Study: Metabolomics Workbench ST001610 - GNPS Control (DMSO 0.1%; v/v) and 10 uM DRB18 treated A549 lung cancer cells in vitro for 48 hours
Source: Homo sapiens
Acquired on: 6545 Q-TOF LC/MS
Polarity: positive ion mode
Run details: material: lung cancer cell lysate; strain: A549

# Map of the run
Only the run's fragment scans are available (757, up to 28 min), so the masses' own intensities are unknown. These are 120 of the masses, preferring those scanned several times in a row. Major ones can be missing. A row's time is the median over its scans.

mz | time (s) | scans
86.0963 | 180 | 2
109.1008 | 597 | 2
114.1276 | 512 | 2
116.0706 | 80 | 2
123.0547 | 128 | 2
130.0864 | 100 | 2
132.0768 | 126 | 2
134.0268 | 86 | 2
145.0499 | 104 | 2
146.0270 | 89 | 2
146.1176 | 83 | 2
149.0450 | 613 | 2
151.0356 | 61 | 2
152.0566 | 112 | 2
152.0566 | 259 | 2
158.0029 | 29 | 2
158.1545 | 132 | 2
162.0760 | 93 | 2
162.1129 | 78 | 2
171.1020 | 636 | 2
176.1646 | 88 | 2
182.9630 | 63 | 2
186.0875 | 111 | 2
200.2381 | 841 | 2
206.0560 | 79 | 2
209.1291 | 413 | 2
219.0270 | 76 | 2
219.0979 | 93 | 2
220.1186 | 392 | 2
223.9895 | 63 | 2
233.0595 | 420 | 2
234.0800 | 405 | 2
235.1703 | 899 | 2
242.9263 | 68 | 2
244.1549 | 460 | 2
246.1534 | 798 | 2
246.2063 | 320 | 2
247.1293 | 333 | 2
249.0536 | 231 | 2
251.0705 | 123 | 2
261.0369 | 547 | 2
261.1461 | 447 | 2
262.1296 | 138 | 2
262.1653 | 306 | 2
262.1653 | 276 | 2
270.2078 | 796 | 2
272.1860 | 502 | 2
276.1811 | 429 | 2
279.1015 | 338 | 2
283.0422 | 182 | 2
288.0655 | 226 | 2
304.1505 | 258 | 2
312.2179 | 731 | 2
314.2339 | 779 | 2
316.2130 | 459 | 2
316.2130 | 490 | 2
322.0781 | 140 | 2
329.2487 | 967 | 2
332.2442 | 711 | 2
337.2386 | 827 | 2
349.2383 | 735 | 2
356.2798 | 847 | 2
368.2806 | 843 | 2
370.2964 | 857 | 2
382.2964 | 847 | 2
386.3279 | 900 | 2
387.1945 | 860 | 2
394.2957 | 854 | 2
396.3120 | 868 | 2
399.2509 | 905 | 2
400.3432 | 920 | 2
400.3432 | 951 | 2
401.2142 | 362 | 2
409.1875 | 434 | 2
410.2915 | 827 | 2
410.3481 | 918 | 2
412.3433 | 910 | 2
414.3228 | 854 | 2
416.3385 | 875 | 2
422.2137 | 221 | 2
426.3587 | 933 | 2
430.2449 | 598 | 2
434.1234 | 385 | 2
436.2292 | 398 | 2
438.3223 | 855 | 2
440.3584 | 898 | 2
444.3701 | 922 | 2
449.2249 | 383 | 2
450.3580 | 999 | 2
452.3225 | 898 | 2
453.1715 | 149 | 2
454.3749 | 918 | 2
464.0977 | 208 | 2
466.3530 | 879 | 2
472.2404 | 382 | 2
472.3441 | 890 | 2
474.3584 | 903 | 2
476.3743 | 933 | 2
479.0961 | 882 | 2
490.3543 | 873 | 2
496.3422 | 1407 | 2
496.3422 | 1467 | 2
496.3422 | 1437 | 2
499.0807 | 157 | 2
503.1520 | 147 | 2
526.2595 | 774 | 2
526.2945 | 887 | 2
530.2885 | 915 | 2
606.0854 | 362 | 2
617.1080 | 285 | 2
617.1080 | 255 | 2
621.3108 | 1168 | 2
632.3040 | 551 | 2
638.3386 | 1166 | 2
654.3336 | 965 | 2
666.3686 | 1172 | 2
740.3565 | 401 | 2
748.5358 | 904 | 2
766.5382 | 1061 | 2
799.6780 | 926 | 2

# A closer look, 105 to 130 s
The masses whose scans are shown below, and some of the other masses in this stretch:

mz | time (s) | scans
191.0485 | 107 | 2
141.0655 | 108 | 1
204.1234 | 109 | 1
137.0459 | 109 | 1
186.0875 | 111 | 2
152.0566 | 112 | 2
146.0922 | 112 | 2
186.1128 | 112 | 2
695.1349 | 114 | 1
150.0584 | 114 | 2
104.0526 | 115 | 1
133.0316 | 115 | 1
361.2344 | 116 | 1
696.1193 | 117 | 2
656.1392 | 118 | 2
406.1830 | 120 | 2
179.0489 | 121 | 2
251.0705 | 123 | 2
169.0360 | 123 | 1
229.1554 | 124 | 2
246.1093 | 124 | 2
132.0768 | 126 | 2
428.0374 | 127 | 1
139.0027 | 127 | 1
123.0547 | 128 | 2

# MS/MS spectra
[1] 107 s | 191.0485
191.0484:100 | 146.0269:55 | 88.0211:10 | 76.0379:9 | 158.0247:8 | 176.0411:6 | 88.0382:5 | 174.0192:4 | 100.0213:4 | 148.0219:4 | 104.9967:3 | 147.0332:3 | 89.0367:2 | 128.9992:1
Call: Best ion formula, uncertain: C6H11N2O3S+. The call may need more than this one scan. (p = 0.74).
Peak formulas, by exact mass:
m/z 191.0484 C6H11N2O3S+ precursor
m/z 146.0269 C5H8NO2S+
m/z 100.0213 C4H6NS+
m/z 88.0382 C3H6NO2+
m/z 88.0211 C3H6NS+
Ranked candidates for C6H10N2O3S [M+H]+:
2-[[(4R)-1,3-thiazolidine-4-carbonyl]amino]acetic acid, O=C(O)CNC(=O)C1CSCN1 (in silico): 12%
something else: 88%

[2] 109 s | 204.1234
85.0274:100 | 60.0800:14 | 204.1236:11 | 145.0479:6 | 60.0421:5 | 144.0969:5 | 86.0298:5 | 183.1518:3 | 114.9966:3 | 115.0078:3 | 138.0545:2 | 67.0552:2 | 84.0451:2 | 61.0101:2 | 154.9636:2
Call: Best ion formula, uncertain: C9H18NO4+. This ion alone may not settle the call. (p = 0.89).
Peak formulas, by exact mass:
m/z 204.1236 C9H18NO4+ precursor
m/z 85.0274 C4H5O2+
m/z 60.0800 C3H10N+

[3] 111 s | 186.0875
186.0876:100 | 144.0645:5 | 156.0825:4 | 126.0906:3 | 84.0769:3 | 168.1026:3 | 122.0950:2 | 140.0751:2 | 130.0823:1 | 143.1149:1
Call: Best ion formula, uncertain: C7H12N3O3+.

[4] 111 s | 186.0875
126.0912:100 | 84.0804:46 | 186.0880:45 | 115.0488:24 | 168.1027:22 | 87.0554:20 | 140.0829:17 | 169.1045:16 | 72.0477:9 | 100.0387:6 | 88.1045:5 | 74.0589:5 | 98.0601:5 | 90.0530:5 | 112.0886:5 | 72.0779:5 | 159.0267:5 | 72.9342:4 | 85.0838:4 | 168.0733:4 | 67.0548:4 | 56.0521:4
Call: Best ion formula, uncertain: C7H12N3O3+. A better scan would help confirm this.

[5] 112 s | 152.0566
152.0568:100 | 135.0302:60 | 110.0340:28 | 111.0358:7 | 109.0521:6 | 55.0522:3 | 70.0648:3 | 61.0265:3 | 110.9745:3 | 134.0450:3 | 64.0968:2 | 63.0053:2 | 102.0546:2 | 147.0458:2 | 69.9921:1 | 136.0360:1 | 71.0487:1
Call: Ion formula C5H6N5O+; adduct and structure open. A better scan would help confirm this. (p = 0.98).
Peak formulas, by exact mass:
m/z 152.0568 C5H6N5O+ precursor
m/z 135.0302 C5H3N4O+
m/z 134.0450 C5H4N5+
m/z 110.0340 C4H4N3O+

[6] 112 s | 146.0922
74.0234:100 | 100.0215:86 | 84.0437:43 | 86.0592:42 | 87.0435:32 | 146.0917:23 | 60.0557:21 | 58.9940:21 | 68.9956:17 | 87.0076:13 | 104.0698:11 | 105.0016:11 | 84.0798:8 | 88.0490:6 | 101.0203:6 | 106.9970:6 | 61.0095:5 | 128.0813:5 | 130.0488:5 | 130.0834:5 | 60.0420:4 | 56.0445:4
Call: Ion C5H12N3O2+, likely [M+H]+ of C5H11N3O2; structure open. (p = 0.95).
Peak formulas, by exact mass:
m/z 146.0917 C5H12N3O2+ precursor
m/z 128.0813 C5H10N3O+
m/z 104.0698 C4H10NO2+
m/z 87.0435 C4H7O2+
m/z 86.0592 C4H8NO+
m/z 84.0437 C4H6NO+
m/z 74.0234 C2H4NO2+
Ranked candidates for C5H11N3O2 [M+H]+:
4-guanidinobutanoic acid, NC(N)=NCCCC(=O)O: 38%
4-(hydrazinylmethylideneamino)butanoic acid, NN=CNCCCC(=O)O: 3%
something else: 59%

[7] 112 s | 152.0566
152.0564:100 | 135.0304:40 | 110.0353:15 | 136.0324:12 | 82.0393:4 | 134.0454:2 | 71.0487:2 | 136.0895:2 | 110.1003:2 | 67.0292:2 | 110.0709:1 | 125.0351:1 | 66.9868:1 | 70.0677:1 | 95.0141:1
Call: Ion formula C5H6N5O+; adduct and structure open. (p = 1.00).
Peak formulas, by exact mass:
m/z 152.0564 C5H6N5O+ precursor
m/z 135.0304 C5H3N4O+
m/z 134.0454 C5H4N5+
m/z 110.0353 C4H4N3O+
m/z 82.0393 C3H4N3+

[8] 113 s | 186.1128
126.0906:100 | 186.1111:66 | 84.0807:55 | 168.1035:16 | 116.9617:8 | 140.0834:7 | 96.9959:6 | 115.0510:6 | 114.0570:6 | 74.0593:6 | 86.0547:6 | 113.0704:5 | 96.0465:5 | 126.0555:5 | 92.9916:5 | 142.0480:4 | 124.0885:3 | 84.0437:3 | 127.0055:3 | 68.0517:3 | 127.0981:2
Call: Ion C9H16NO3+, likely [M+H]+ of C9H15NO3; structure open. (p = 0.79).
Peak formulas, by exact mass:
m/z 186.1111 C9H16NO3+ precursor
m/z 126.0906 C7H12NO+
m/z 126.0555 C6H8NO2+
m/z 84.0807 C5H10N+
m/z 74.0593 C3H8NO+

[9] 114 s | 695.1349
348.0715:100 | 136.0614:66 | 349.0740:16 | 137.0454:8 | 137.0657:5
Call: Ion formula C20H29N10O14P2+; adduct and structure open. (p = 0.98).
Peak formulas, by exact mass:
m/z 137.0454 C5H5N4O+
m/z 136.0614 C5H6N5+

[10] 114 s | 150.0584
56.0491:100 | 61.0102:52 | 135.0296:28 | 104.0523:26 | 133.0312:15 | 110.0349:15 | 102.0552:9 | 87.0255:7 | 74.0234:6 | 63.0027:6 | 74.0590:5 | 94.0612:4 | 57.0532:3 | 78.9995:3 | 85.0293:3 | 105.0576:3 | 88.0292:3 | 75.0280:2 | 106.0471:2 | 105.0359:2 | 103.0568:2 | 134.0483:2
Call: [M+H]+ of Methionine (C5H11NO2S); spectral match. CSCCC(N)C(=O)O.
Peak formulas, by exact mass:
m/z 133.0312 C5H9O2S+
m/z 105.0359 C4H9OS+
m/z 104.0523 C4H10NS+
m/z 102.0552 C4H8NO2+
m/z 87.0255 C4H7S+
m/z 74.0590 C3H8NO+
m/z 74.0234 C2H4NO2+
m/z 61.0102 C2H5S+
m/z 56.0491 C3H6N+

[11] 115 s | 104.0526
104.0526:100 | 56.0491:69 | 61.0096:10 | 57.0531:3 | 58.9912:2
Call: Ion formula C4H10NS+; adduct and structure open. Possibly formed in the source. (p = 1.00).
Peak formulas, by exact mass:
m/z 104.0526 C4H10NS+ precursor
m/z 61.0096 C2H5S+
m/z 56.0491 C3H6N+

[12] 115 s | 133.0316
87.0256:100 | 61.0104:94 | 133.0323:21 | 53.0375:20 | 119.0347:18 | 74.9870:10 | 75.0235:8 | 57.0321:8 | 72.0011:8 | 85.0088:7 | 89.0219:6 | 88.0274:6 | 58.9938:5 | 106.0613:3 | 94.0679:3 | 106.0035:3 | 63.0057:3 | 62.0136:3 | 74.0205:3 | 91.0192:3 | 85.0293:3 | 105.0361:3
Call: Comes out with scan 10, and together they fit one molecule, C5H11NO2S, as [M+H]+ there and [M+H-NH3]+ here. So this ion is probably C5H9O2S+.
Peak formulas, by exact mass:
m/z 133.0323 C5H9O2S+ precursor
m/z 87.0256 C4H7S+
m/z 61.0104 C2H5S+
m/z 53.0375 C4H5+

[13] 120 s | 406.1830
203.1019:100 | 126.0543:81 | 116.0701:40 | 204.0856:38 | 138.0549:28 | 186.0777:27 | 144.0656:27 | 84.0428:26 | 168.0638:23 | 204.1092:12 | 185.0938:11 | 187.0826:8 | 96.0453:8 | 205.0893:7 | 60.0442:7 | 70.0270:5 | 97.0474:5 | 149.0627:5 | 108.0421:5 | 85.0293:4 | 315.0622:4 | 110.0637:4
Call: Ion C16H28N3O9+, likely [M+H]+ of C16H27N3O9; structure open. (p = 0.93).
Peak formulas, by exact mass:
m/z 204.0856 C8H14NO5+
m/z 203.1019 C8H15N2O4+
m/z 186.0777 C11H10N2O+•
m/z 185.0938 C11H11N3+•
m/z 144.0656 C6H10NO3+
m/z 138.0549 C7H8NO2+
m/z 126.0543 C6H8NO2+
m/z 116.0701 C5H10NO2+
m/z 60.0442 C2H6NO+
Ranked candidates for C16H27N3O9 [M+H]+:
CC(=O)NC1C(OCC(N)C(=O)N2CCCC2C(=O)O)OC(CO)C(O)C1O (in silico): 21%
something else: 79%

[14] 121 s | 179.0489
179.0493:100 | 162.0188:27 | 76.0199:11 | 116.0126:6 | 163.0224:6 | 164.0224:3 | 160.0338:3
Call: Ion formula C5H11N2O3S+; adduct and structure open. A better scan would help confirm this.

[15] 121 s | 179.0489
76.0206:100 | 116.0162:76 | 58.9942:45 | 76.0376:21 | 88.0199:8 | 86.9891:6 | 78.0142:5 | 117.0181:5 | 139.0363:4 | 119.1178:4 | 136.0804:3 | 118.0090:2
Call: Level 2: Cys-gly | C5H10N2O3S | [M+H]+ | NC(CS)C(=O)NCC(=O)O.
Peak formulas, by exact mass:
m/z 116.0162 C4H6NOS+
m/z 86.9891 C3H3OS+
m/z 76.0206 C2H6NS+
m/z 58.9942 C2H3S+

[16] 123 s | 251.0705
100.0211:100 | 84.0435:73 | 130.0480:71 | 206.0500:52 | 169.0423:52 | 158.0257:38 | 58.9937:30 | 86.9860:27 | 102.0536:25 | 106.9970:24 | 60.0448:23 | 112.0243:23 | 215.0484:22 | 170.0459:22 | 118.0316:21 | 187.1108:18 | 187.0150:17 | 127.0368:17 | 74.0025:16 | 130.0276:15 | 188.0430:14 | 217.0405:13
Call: Best ion formula, uncertain: C8H15N2O5S+. (p = 0.84).
Peak formulas, by exact mass:
m/z 217.0405 C8H11NO4S+•
m/z 215.0484 C8H11N2O3S+
m/z 188.0430 C6H8N2O5+•
m/z 169.0423 C7H9N2OS+
m/z 118.0316 C4H8NOS+
m/z 112.0243 CH6NO5+
m/z 106.9970 C2H3O5+
m/z 100.0211 C4H6NS+
m/z 84.0435 C4H6NO+
m/z 60.0448 C2H6NO+
Ranked candidates for C8H14N2O5S [M+H]+:
gamma-Glutamylcysteine, NC(CCC(=O)NC(CS)C(=O)O)C(=O)O: 38%
CC(CNC(=O)NC(CS)C(=O)O)C(=O)O: 6%
glutamylcysteine, NC(CCC(=O)O)C(=O)NC(CS)C(=O)O: 5%
Cys-Glu, NC(CS)C(=O)NC(CCC(=O)O)C(=O)O: 5%
something else: 46%

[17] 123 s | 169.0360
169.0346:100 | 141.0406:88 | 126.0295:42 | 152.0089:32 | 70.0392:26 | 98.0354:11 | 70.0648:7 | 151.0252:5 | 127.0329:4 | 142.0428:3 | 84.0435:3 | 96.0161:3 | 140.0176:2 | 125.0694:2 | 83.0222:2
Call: [M+H]+, C5H4N4O3, O=c1[nH]c(=O)c2[nH]c(=O)[nH]c2[nH]1, Uric acid [level 2].
Peak formulas, by exact mass:
m/z 169.0346 C5H5N4O3+ precursor
m/z 151.0252 C5H3N4O2+
m/z 141.0406 C4H5N4O2+
m/z 126.0295 C4H4N3O2+
m/z 98.0354 C3H4N3O+

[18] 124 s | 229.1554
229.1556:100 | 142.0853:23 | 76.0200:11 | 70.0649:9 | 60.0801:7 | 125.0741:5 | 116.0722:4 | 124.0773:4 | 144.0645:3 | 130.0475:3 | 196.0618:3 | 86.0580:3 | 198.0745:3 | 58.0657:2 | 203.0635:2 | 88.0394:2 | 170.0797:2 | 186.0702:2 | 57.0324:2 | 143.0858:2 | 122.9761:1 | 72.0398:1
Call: Ion C11H21N2O3+, likely [M+H]+ of C11H20N2O3; structure open. A better scan would help confirm this. (p = 0.75).
Peak formulas, by exact mass:
m/z 229.1556 C11H21N2O3+ precursor
m/z 144.0645 C6H10NO3+
m/z 142.0853 C7H12NO2+
m/z 88.0394 C3H6NO2+
m/z 70.0649 C4H8N+
m/z 60.0801 C3H10N+
m/z 58.0657 C3H8N+

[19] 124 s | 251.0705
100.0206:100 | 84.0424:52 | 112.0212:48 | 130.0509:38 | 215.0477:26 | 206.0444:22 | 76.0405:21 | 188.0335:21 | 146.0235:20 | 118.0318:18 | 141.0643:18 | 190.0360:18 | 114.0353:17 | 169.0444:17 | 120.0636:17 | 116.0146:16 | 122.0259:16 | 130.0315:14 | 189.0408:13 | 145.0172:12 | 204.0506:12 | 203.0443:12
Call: Tentatively gamma-Glutamylcysteine, NC(CCC(=O)NC(CS)C(=O)O)C(=O)O or a related isomer (C8H14N2O5S, [M+H]+).

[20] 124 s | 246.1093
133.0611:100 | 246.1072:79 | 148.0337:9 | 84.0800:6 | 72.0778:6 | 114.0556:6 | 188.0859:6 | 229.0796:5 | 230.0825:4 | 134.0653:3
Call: Best ion formula, uncertain: C9H16N3O5+. (p = 0.77).
Peak formulas, by exact mass:
m/z 246.1072 C9H16N3O5+ precursor
m/z 133.0611 C4H9N2O3+
m/z 114.0556 C5H8NO2+
m/z 84.0800 C5H10N+

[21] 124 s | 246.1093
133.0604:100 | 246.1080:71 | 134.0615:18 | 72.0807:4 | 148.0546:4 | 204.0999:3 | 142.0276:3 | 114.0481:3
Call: Best ion formula, uncertain: C9H16N3O5+. (p = 0.77).
Peak formulas, by exact mass:
m/z 246.1080 C9H16N3O5+ precursor
m/z 133.0604 C4H9N2O3+
m/z 72.0807 C4H10N+

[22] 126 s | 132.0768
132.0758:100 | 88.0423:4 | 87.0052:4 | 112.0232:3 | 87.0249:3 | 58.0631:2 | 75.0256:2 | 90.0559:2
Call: Ion formula C4H10N3O2+; adduct and structure open. A better scan would help confirm this.

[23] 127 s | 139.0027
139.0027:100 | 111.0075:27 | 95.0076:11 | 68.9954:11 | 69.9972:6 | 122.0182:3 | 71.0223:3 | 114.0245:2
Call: Best ion formula, uncertain: C6H3O4+.

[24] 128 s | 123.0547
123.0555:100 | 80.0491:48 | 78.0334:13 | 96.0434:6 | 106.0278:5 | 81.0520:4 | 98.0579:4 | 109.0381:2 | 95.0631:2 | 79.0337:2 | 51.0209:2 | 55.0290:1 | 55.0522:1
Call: [M+H]+ of C6H6N2O, probably Nicotinamide, NC(=O)c1cccnc1. (p = 0.88). Likely class: Pyridines and derivatives.
Peak formulas, by exact mass:
m/z 123.0555 C6H7N2O+ precursor
m/z 106.0278 C6H4NO+
m/z 96.0434 C5H6NO+
m/z 80.0491 C5H6N+
m/z 78.0334 C5H4N+
Ranked candidates for C6H6N2O [M+H]+:
Nicotinamide, NC(=O)c1cccnc1: 88%
something else: 12%

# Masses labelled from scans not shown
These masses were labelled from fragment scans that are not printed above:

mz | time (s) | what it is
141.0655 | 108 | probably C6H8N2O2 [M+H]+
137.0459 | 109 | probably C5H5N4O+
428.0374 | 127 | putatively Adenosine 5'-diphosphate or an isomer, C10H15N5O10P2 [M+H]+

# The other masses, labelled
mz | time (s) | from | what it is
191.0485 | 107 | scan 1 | tentatively C6H11N2O3S+
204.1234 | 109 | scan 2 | tentatively C9H18NO4+
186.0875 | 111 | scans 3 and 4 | tentatively C7H12N3O3+
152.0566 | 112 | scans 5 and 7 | probably C5H6N5O+
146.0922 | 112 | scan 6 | probably C5H11N3O2 [M+H]+
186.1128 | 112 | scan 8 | probably C9H15NO3 [M+H]+
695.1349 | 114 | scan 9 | C20H29N10O14P2+
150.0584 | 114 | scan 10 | putatively Methionine, C5H11NO2S [M+H]+
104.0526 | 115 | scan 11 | C4H10NS+
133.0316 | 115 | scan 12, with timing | probably [M+H-NH3]+ of the molecule that gives 150.0584 (putatively Methionine)
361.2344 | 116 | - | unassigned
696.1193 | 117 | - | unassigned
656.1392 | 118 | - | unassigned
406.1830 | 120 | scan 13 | probably C16H27N3O9 [M+H]+
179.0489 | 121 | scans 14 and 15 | putatively Cys-gly, C5H10N2O3S [M+H]+
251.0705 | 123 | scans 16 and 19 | tentatively gamma-Glutamylcysteine or an isomer, C8H14N2O5S [M+H]+
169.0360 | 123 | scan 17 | putatively Uric acid, C5H4N4O3 [M+H]+
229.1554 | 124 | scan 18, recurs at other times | probably C11H20N2O3 [M+H]+ (perhaps background, or a peak's tail)
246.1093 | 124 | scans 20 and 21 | tentatively C9H16N3O5+
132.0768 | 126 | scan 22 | probably C4H10N3O2+
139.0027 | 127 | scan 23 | tentatively C6H3O4+
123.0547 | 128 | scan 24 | likely Nicotinamide, C6H6N2O [M+H]+

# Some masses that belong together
- At 114 s, 2 masses probably come from one molecule, putatively Methionine (C5H11NO2S): 150.0584 [M+H]+ and 133.0316 [M+H-NH3]+.